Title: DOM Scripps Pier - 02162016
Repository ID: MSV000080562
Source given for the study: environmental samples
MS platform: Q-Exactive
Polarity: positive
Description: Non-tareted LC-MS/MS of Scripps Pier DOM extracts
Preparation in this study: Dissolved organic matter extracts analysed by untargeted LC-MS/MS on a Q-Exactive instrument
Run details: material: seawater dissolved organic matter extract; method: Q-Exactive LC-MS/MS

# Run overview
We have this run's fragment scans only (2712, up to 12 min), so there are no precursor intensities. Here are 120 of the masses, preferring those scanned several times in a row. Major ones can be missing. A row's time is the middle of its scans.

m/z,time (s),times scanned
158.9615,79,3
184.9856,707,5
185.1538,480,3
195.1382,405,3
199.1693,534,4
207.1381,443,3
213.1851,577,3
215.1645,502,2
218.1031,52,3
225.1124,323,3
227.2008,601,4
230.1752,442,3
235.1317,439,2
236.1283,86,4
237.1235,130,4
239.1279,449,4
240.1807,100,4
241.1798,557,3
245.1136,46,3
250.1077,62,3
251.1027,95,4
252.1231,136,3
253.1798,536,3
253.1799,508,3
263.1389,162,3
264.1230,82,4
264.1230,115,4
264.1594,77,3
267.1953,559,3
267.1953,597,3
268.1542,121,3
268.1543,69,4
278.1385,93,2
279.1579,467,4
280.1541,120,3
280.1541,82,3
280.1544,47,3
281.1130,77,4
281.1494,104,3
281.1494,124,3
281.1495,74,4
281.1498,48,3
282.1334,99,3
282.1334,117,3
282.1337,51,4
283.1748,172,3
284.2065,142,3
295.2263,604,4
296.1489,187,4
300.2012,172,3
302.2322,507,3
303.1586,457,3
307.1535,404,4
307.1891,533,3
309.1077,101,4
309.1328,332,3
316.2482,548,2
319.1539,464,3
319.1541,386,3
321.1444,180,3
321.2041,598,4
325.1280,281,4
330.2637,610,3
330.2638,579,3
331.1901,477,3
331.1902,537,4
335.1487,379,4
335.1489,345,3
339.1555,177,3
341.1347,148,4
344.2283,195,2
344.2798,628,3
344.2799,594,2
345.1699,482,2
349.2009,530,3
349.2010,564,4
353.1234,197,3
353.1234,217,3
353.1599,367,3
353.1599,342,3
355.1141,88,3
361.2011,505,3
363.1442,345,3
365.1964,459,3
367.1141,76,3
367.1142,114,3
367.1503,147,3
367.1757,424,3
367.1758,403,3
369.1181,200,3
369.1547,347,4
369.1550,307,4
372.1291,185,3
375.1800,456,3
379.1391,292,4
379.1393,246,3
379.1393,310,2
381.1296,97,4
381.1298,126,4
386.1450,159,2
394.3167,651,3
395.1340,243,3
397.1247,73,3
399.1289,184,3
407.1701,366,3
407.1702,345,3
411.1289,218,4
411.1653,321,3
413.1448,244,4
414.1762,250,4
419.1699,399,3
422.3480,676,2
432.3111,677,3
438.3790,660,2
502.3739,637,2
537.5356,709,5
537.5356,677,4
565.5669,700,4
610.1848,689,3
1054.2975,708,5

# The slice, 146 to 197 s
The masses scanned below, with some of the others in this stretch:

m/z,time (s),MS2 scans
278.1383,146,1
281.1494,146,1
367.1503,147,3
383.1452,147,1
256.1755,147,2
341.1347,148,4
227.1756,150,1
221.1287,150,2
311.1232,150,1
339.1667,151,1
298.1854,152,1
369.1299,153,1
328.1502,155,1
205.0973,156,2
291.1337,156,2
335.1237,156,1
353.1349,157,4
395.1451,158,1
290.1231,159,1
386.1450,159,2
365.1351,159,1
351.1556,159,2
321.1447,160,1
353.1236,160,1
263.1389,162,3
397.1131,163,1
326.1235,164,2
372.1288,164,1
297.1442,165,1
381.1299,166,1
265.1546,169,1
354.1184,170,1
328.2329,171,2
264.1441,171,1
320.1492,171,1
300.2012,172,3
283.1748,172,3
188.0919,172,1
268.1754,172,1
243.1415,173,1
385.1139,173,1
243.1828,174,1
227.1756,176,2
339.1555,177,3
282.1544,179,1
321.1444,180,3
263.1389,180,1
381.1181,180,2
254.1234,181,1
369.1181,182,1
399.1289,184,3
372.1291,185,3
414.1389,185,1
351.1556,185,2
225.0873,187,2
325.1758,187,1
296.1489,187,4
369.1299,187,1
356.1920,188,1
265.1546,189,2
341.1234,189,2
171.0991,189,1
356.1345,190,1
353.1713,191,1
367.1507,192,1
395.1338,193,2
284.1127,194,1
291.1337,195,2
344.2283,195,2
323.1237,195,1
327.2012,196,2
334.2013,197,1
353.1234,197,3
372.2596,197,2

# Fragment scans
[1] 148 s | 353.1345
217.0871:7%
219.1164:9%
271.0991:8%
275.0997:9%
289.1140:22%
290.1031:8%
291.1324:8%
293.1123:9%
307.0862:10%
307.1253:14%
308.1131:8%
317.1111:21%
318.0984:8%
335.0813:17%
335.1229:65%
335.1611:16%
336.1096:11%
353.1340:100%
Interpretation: Tentative composition C16H21N2O7+. (p = 0.75).
Fragment ions: 353.1340: C16H21N2O7+ precursor; 336.1096: C16H18NO7+; 335.1229: C16H19N2O6+; 318.0984: C16H16NO6+; 308.1131: C15H18NO6+; 293.1123: C14H17N2O5+; 290.1031: C15H16NO5+; 275.0997: C11H17NO7+•; 217.0871: C13H13O3+

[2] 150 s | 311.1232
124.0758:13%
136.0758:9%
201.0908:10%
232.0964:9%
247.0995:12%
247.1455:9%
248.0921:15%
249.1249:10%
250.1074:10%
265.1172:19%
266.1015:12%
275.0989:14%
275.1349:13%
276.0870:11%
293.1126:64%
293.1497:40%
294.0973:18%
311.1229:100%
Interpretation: Likely formula C14H18N2O6 ([M+H]+, ion C14H19N2O6+). (p = 0.83).
Fragment ions: 311.1229: C14H19N2O6+ precursor; 294.0973: C14H16NO6+; 293.1126: C14H17N2O5+; 276.0870: C14H14NO5+; 266.1015: C13H16NO5+; 250.1074: C13H16NO4+; 248.0921: C13H14NO4+; 232.0964: C13H14NO3+; 201.0908: C13H13O2+; 136.0758: C8H10NO+; 124.0758: C7H10NO+

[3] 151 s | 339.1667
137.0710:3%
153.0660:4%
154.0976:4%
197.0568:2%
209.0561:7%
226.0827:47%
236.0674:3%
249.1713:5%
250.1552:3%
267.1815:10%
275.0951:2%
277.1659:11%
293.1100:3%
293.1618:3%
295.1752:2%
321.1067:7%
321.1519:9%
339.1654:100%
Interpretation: Tentative composition C15H23N4O5+. (p = 0.81).
Fragment ions: 339.1654: C15H23N4O5+ precursor; 293.1618: C14H21N4O3+; 277.1659: C14H21N4O2+; 267.1815: C13H23N4O2+; 250.1552: C13H20N3O2+; 249.1713: C13H21N4O+; 236.0674: C10H10N3O4+; 226.0827: C9H12N3O4+; 209.0561: C9H9N2O4+; 197.0568: C8H9N2O4+; 154.0976: C7H12N3O+; 153.0660: C7H9N2O2+; 137.0710: C7H9N2O+

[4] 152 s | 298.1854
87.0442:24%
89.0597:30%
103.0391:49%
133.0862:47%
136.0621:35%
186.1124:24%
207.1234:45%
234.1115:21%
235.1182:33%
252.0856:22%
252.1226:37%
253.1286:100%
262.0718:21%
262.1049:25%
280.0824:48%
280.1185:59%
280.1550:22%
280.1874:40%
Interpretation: The ion is C12H28NO7+.

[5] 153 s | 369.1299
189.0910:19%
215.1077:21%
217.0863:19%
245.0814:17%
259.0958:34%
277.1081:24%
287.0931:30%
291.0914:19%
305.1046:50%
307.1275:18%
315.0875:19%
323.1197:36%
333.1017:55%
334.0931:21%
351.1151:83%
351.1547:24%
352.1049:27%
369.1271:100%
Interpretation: Mass differences fit H2O + NH3 to 334.0931.

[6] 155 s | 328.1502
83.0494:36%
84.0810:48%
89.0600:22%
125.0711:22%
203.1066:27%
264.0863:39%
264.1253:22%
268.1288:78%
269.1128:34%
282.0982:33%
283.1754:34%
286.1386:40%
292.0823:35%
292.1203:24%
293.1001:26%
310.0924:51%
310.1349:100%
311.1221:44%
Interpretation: Mass differences fit C2H4O2 to 268.1288, C8H13NO5 to 125.0711. By mass alone: 125.0711 C6H9N2O+, 89.0600 C4H9O2+, 84.0810 C5H10N+, 83.0494 C5H7O+. Possible markers: 89.0600 (polyethylene glycol unit), 84.0810 (lysine or pipecolate immonium).

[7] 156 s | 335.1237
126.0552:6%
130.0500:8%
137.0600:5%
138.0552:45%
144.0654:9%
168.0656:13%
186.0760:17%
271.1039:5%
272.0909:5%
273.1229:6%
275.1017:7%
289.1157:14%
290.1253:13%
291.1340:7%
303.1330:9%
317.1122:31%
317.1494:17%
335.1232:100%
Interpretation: Tentative composition C16H19N2O6+. Another ion of the same compound would help confirm this. (p = 0.69).
Fragment ions: 335.1232: C16H19N2O6+ precursor; 317.1122: C16H17N2O5+; 291.1340: C15H19N2O4+; 290.1253: C15H18N2O4+•; 273.1229: C15H17N2O3+; 186.0760: C8H12NO4+; 168.0656: C8H10NO3+; 144.0654: C6H10NO3+; 138.0552: C7H8NO2+; 137.0600: C8H9O2+; 130.0500: C5H8NO3+; 126.0552: C6H8NO2+

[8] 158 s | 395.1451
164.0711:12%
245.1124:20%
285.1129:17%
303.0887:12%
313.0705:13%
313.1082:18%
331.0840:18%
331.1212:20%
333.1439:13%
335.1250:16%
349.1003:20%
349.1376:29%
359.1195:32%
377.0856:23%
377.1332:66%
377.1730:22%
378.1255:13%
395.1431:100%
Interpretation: Mass differences fit C2H4O2 to 335.1250. Tentative formulas, best first: C19H24FN2O4S+, score 0.11.

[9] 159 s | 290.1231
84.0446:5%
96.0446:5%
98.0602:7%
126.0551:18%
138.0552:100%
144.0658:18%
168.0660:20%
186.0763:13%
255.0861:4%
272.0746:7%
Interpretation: The ion is C12H20NO7+. (p = 1.00). Class: Organooxygen compounds.
Fragment ions: 255.0861: C12H15O6+; 186.0763: C8H12NO4+; 168.0660: C8H10NO3+; 144.0658: C6H10NO3+; 138.0552: C7H8NO2+; 126.0551: C6H8NO2+; 98.0602: C5H8NO+; 96.0446: C5H6NO+; 84.0446: C4H6NO+

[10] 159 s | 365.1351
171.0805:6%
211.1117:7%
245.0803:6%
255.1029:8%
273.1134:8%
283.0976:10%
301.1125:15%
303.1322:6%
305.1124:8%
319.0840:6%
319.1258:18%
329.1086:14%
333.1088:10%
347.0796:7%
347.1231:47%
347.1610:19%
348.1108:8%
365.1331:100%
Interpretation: Tentative composition C17H21N2O7+. Another ion of the same compound would help confirm this. (p = 0.71).
Fragment ions: 365.1331: C17H21N2O7+ precursor; 347.1231: C17H19N2O6+; 333.1088: C16H17N2O6+; 305.1124: C15H17N2O5+; 273.1134: C16H17O4+; 255.1029: C16H15O3+; 245.0803: C14H13O4+; 211.1117: C15H15O+; 171.0805: C12H11O+

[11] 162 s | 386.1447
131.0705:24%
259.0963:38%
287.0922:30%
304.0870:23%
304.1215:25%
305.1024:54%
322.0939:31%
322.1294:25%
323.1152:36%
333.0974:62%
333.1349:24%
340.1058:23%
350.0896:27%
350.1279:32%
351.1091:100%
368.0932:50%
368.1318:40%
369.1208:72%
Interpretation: Tentative composition C17H24NO9+. Another ion of the same compound would help confirm this. (p = 0.66).
Fragment ions: 351.1091: C17H19O8+; 333.0974: C17H17O7+; 322.1294: C16H20NO6+; 322.0939: C15H16NO7+; 305.1024: C16H17O6+; 287.0922: C16H15O5+; 259.0963: C15H15O4+; 131.0705: C6H11O3+

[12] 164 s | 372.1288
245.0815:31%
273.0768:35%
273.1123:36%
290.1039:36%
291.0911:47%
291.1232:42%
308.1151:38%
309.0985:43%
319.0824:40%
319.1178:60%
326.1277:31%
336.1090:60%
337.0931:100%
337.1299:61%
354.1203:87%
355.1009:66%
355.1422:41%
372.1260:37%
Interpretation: The ion is C16H22NO9+. (p = 0.99).
Fragment ions: 372.1260: C16H22NO9+ precursor; 354.1203: C16H20NO8+; 337.0931: C16H17O8+; 336.1090: C16H18NO7+; 319.0824: C16H15O7+; 309.0985: C15H17O7+; 290.1039: C15H16NO5+; 273.0768: C15H13O5+; 245.0815: C14H13O4+

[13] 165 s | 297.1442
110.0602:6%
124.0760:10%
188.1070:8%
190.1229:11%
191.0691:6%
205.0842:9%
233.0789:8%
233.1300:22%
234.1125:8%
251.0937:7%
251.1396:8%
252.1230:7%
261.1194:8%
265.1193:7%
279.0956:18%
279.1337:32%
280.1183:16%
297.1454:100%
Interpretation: The ion is C14H21N2O5+. (p = 0.99).
Fragment ions: 297.1454: C14H21N2O5+ precursor; 280.1183: C14H18NO5+; 279.1337: C14H19N2O4+; 265.1193: C13H17N2O4+; 252.1230: C13H18NO4+; 251.1396: C13H19N2O3+; 234.1125: C13H16NO3+; 190.1229: C12H16NO+; 188.1070: C12H14NO+; 124.0760: C7H10NO+; 110.0602: C6H8NO+

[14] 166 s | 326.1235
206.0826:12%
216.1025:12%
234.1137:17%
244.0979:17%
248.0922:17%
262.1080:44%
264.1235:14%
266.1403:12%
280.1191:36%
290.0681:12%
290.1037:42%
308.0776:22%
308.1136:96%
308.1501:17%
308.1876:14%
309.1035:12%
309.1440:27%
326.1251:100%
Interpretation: The ion is C15H20NO7+. (p = 1.00).
Fragment ions: 326.1251: C15H20NO7+ precursor; 308.1136: C15H18NO6+; 290.1037: C15H16NO5+; 280.1191: C14H18NO5+; 264.1235: C14H18NO4+; 262.1080: C14H16NO4+; 248.0922: C13H14NO4+; 244.0979: C14H14NO3+; 234.1137: C13H16NO3+; 216.1025: C13H14NO2+

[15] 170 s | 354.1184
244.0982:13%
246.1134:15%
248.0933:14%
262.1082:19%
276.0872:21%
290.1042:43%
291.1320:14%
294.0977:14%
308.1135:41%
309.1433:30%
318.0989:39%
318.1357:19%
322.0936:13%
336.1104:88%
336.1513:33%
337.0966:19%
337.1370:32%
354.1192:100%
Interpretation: Tentative composition C16H20NO8+.

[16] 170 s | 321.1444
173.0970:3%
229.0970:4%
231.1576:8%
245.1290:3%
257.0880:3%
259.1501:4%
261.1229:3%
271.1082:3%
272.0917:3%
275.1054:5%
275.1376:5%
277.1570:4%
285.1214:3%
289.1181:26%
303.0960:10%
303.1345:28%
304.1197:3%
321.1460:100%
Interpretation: The ion is C16H21N2O5+. (p = 1.00).
Fragment ions: 321.1460: C16H21N2O5+ precursor; 304.1197: C16H18NO5+; 303.1345: C16H19N2O4+; 289.1181: C15H17N2O4+; 272.0917: C15H14NO4+; 271.1082: C15H15N2O3+; 261.1229: C14H17N2O3+; 245.1290: C14H17N2O2+; 229.0970: C13H13N2O2+; 173.0970: C12H13O+

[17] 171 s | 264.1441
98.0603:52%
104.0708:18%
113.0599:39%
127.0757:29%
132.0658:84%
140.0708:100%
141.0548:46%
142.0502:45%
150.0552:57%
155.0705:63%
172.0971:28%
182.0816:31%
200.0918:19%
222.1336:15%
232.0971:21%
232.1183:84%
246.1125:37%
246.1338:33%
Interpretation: Likely formula C11H21NO6 ([M+H]+, ion C11H22NO6+). (p = 0.85).
Fragment ions: 246.1338: C11H20NO5+; 232.1183: C10H18NO5+; 222.1336: C9H20NO5+; 200.0918: C9H14NO4+; 182.0816: C9H12NO3+; 172.0971: C8H14NO3+; 155.0705: C8H11O3+; 150.0552: C8H8NO2+; 142.0502: C6H8NO3+; 141.0548: C7H9O3+; 140.0708: C7H10NO2+; 132.0658: C5H10NO3+; 127.0757: C7H11O2+; 113.0599: C6H9O2+; 104.0708: C4H10NO2+; 98.0603: C5H8NO+

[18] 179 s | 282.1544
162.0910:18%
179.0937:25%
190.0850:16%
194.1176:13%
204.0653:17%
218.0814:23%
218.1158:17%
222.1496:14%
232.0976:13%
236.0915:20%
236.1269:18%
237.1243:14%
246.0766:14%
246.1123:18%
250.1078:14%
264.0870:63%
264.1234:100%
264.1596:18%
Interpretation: No confident match or formula.

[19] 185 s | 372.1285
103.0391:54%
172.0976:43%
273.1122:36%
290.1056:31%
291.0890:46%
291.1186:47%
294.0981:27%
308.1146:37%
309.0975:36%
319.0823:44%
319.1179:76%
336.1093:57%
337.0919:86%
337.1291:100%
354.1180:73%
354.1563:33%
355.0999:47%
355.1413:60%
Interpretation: The ion is C16H22NO9+. (p = 1.00).
Fragment ions: 354.1180: C16H20NO8+; 337.0919: C16H17O8+; 336.1093: C16H18NO7+; 319.0823: C16H15O7+; 309.0975: C15H17O7+; 308.1146: C15H18NO6+; 294.0981: C14H16NO6+; 172.0976: C8H14NO3+; 103.0391: C4H7O3+

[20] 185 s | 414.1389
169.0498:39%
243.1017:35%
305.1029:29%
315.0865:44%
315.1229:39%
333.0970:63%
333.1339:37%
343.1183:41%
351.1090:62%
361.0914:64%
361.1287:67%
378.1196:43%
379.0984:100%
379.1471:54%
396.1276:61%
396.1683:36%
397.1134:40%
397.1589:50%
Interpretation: Tentative composition C18H24NO10+. (p = 0.52).
Fragment ions: 397.1134: C18H21O10+; 378.1196: C18H20NO8+; 361.0914: C18H17O8+; 351.1090: C17H19O8+; 333.0970: C17H17O7+; 315.0865: C17H15O6+; 305.1029: C16H17O6+; 243.1017: C15H15O3+; 169.0498: C8H9O4+

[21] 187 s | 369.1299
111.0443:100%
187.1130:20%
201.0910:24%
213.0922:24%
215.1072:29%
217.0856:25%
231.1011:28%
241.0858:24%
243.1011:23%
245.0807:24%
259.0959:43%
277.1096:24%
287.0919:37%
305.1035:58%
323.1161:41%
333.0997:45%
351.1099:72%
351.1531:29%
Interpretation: By mass alone: 111.0443 C6H7O2+.

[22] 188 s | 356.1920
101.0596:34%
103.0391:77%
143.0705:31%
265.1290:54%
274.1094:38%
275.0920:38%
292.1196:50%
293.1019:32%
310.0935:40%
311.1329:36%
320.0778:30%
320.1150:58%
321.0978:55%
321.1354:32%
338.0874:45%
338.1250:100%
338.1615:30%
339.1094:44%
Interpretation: Mass differences fit C3H9NO2 to 265.1290. By mass alone: 143.0705 C7H11O3+, 103.0391 C4H7O3+, 101.0596 C5H9O2+.

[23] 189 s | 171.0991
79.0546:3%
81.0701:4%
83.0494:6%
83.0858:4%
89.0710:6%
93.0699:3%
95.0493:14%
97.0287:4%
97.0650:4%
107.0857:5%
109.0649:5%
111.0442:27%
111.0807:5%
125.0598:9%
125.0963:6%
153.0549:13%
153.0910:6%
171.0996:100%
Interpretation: By mass alone: 125.0598 C7H9O2+, 111.0442 C6H7O2+, 97.0650 C6H9O+, 97.0287 C5H5O2+, 95.0493 C6H7O+.

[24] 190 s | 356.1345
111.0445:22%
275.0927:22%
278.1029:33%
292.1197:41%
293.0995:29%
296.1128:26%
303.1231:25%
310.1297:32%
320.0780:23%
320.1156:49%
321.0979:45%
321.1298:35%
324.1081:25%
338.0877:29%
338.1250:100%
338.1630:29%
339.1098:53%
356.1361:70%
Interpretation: Tentative composition C16H22NO8+. A better scan would help confirm this.

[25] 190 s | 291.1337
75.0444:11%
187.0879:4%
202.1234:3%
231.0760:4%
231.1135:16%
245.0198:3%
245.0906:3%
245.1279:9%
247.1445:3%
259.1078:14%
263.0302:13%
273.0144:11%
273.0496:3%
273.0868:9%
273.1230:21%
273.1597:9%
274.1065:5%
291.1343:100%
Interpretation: The ion is C15H19N2O4+. A better scan would help confirm this. (p = 0.96).
Fragment ions: 291.1343: C15H19N2O4+ precursor; 273.1230: C15H17N2O3+; 259.1078: C14H15N2O3+; 247.1445: C14H19N2O2+; 245.1279: C14H17N2O2+; 231.1135: C13H15N2O2+; 231.0760: C12H11N2O3+; 202.1234: C13H16NO+; 75.0444: C3H7O2+

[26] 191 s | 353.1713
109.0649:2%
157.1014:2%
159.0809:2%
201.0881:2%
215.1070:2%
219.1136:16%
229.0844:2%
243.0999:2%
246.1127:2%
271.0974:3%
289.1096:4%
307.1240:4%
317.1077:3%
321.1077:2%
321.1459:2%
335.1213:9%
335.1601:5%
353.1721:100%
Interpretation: Mass differences fit H2O to 335.1601, CH4O to 321.1459. By mass alone: 157.1014 C12H13+, 109.0649 C7H9O+.

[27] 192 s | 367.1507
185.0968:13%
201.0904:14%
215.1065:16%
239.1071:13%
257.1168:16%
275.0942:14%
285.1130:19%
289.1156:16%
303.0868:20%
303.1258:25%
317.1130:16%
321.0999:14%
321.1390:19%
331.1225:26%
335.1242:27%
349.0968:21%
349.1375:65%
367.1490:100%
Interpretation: Tentative composition C17H23N2O7+. This spectrum alone may not be enough to confirm it. (p = 0.56).
Fragment ions: 367.1490: C17H23N2O7+ precursor; 335.1242: C16H19N2O6+; 317.1130: C16H17N2O5+; 303.0868: C16H15O6+; 289.1156: C12H19NO7+•; 257.1168: C16H17O3+; 239.1071: C16H15O2+; 215.1065: C14H15O2+; 201.0904: C13H13O2+; 185.0968: C13H13O+

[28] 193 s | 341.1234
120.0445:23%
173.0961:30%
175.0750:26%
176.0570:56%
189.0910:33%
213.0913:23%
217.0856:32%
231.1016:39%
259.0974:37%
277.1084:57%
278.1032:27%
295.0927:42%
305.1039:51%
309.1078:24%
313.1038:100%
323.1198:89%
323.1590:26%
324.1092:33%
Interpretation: Probably not a sample metabolite as such: calcium adduct ion, CaC10H25N2O8+. (p = 0.51)

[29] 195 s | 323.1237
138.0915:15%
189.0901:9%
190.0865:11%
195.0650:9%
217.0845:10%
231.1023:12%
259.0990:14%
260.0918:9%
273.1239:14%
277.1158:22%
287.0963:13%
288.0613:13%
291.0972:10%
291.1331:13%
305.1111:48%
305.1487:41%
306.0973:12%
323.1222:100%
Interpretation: Mass differences fit NH3 to 306.0973, CH4O to 291.0972. By mass alone: 138.0915 C8H12NO+.

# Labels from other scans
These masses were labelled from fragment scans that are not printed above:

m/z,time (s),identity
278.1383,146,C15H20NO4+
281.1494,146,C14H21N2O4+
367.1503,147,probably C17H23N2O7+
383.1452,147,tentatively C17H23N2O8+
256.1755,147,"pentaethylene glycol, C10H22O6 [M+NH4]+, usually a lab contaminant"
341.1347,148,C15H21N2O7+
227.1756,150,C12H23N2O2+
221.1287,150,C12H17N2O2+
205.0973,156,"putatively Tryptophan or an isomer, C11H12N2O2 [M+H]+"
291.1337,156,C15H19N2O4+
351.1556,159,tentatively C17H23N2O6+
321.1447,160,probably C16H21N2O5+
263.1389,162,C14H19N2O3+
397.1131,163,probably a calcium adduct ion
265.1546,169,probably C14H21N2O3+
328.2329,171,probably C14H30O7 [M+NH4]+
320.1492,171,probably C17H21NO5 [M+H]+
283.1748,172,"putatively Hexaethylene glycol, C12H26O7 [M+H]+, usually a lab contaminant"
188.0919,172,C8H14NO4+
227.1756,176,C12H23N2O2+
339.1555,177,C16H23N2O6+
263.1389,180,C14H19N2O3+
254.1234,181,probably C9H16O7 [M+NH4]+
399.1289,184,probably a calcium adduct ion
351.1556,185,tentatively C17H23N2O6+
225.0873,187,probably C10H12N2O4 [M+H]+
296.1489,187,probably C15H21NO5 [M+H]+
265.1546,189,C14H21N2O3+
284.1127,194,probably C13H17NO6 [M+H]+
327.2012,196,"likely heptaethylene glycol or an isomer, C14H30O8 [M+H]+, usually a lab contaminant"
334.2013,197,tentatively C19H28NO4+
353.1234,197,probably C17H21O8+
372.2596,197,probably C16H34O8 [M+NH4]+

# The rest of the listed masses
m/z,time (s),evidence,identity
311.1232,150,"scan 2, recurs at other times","probably C14H18N2O6 [M+H]+ (perhaps background, or a peak's tail)"
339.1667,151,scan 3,tentatively C15H23N4O5+
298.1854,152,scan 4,probably C12H28NO7+
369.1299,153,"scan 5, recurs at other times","not assigned (perhaps background, or a peak's tail)"
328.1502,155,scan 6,not assigned
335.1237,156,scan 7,tentatively C16H19N2O6+
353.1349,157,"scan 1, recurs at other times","tentatively C16H21N2O7+ (perhaps background, or a peak's tail)"
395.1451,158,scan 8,not assigned
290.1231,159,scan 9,C12H20NO7+
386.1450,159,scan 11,tentatively C17H24NO9+
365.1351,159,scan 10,tentatively C17H21N2O7+
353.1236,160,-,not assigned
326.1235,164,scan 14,C15H20NO7+
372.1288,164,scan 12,C16H22NO9+
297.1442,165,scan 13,C14H21N2O5+
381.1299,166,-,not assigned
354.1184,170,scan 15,tentatively C16H20NO8+
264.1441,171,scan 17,probably C11H21NO6 [M+H]+
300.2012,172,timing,"probably [M+NH4]+ of the molecule that gives 283.1748 (putatively Hexaethylene glycol), usually a lab contaminant"
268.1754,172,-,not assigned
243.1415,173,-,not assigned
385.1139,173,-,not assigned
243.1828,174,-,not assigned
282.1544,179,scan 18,not assigned
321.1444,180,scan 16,C16H21N2O5+
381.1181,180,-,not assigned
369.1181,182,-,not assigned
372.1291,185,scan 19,C16H22NO9+
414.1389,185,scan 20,tentatively C18H24NO10+
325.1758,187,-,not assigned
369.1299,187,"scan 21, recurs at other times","not assigned (perhaps background, or a peak's tail)"
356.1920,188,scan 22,not assigned
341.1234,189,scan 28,probably a calcium adduct ion
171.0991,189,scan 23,not assigned
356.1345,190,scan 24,tentatively C16H22NO8+
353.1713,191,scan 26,not assigned
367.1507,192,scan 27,tentatively C17H23N2O7+
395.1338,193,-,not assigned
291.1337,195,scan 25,probably C15H19N2O4+
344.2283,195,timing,"probably [M+NH4]+ of the molecule that gives 327.2012 (likely heptaethylene glycol or an isomer), usually a lab contaminant"
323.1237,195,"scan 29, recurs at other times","not assigned (perhaps background, or a peak's tail)"

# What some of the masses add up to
- At 172 s, 2 masses probably come from one molecule, putatively Hexaethylene glycol (C12H26O7), usually a lab contaminant: 283.1748 [M+H]+ and 300.2012 [M+NH4]+.
- At 196 s, 2 masses probably come from one molecule, likely heptaethylene glycol or an isomer (C14H30O8), usually a lab contaminant: 327.2012 [M+H]+ and 344.2283 [M+NH4]+.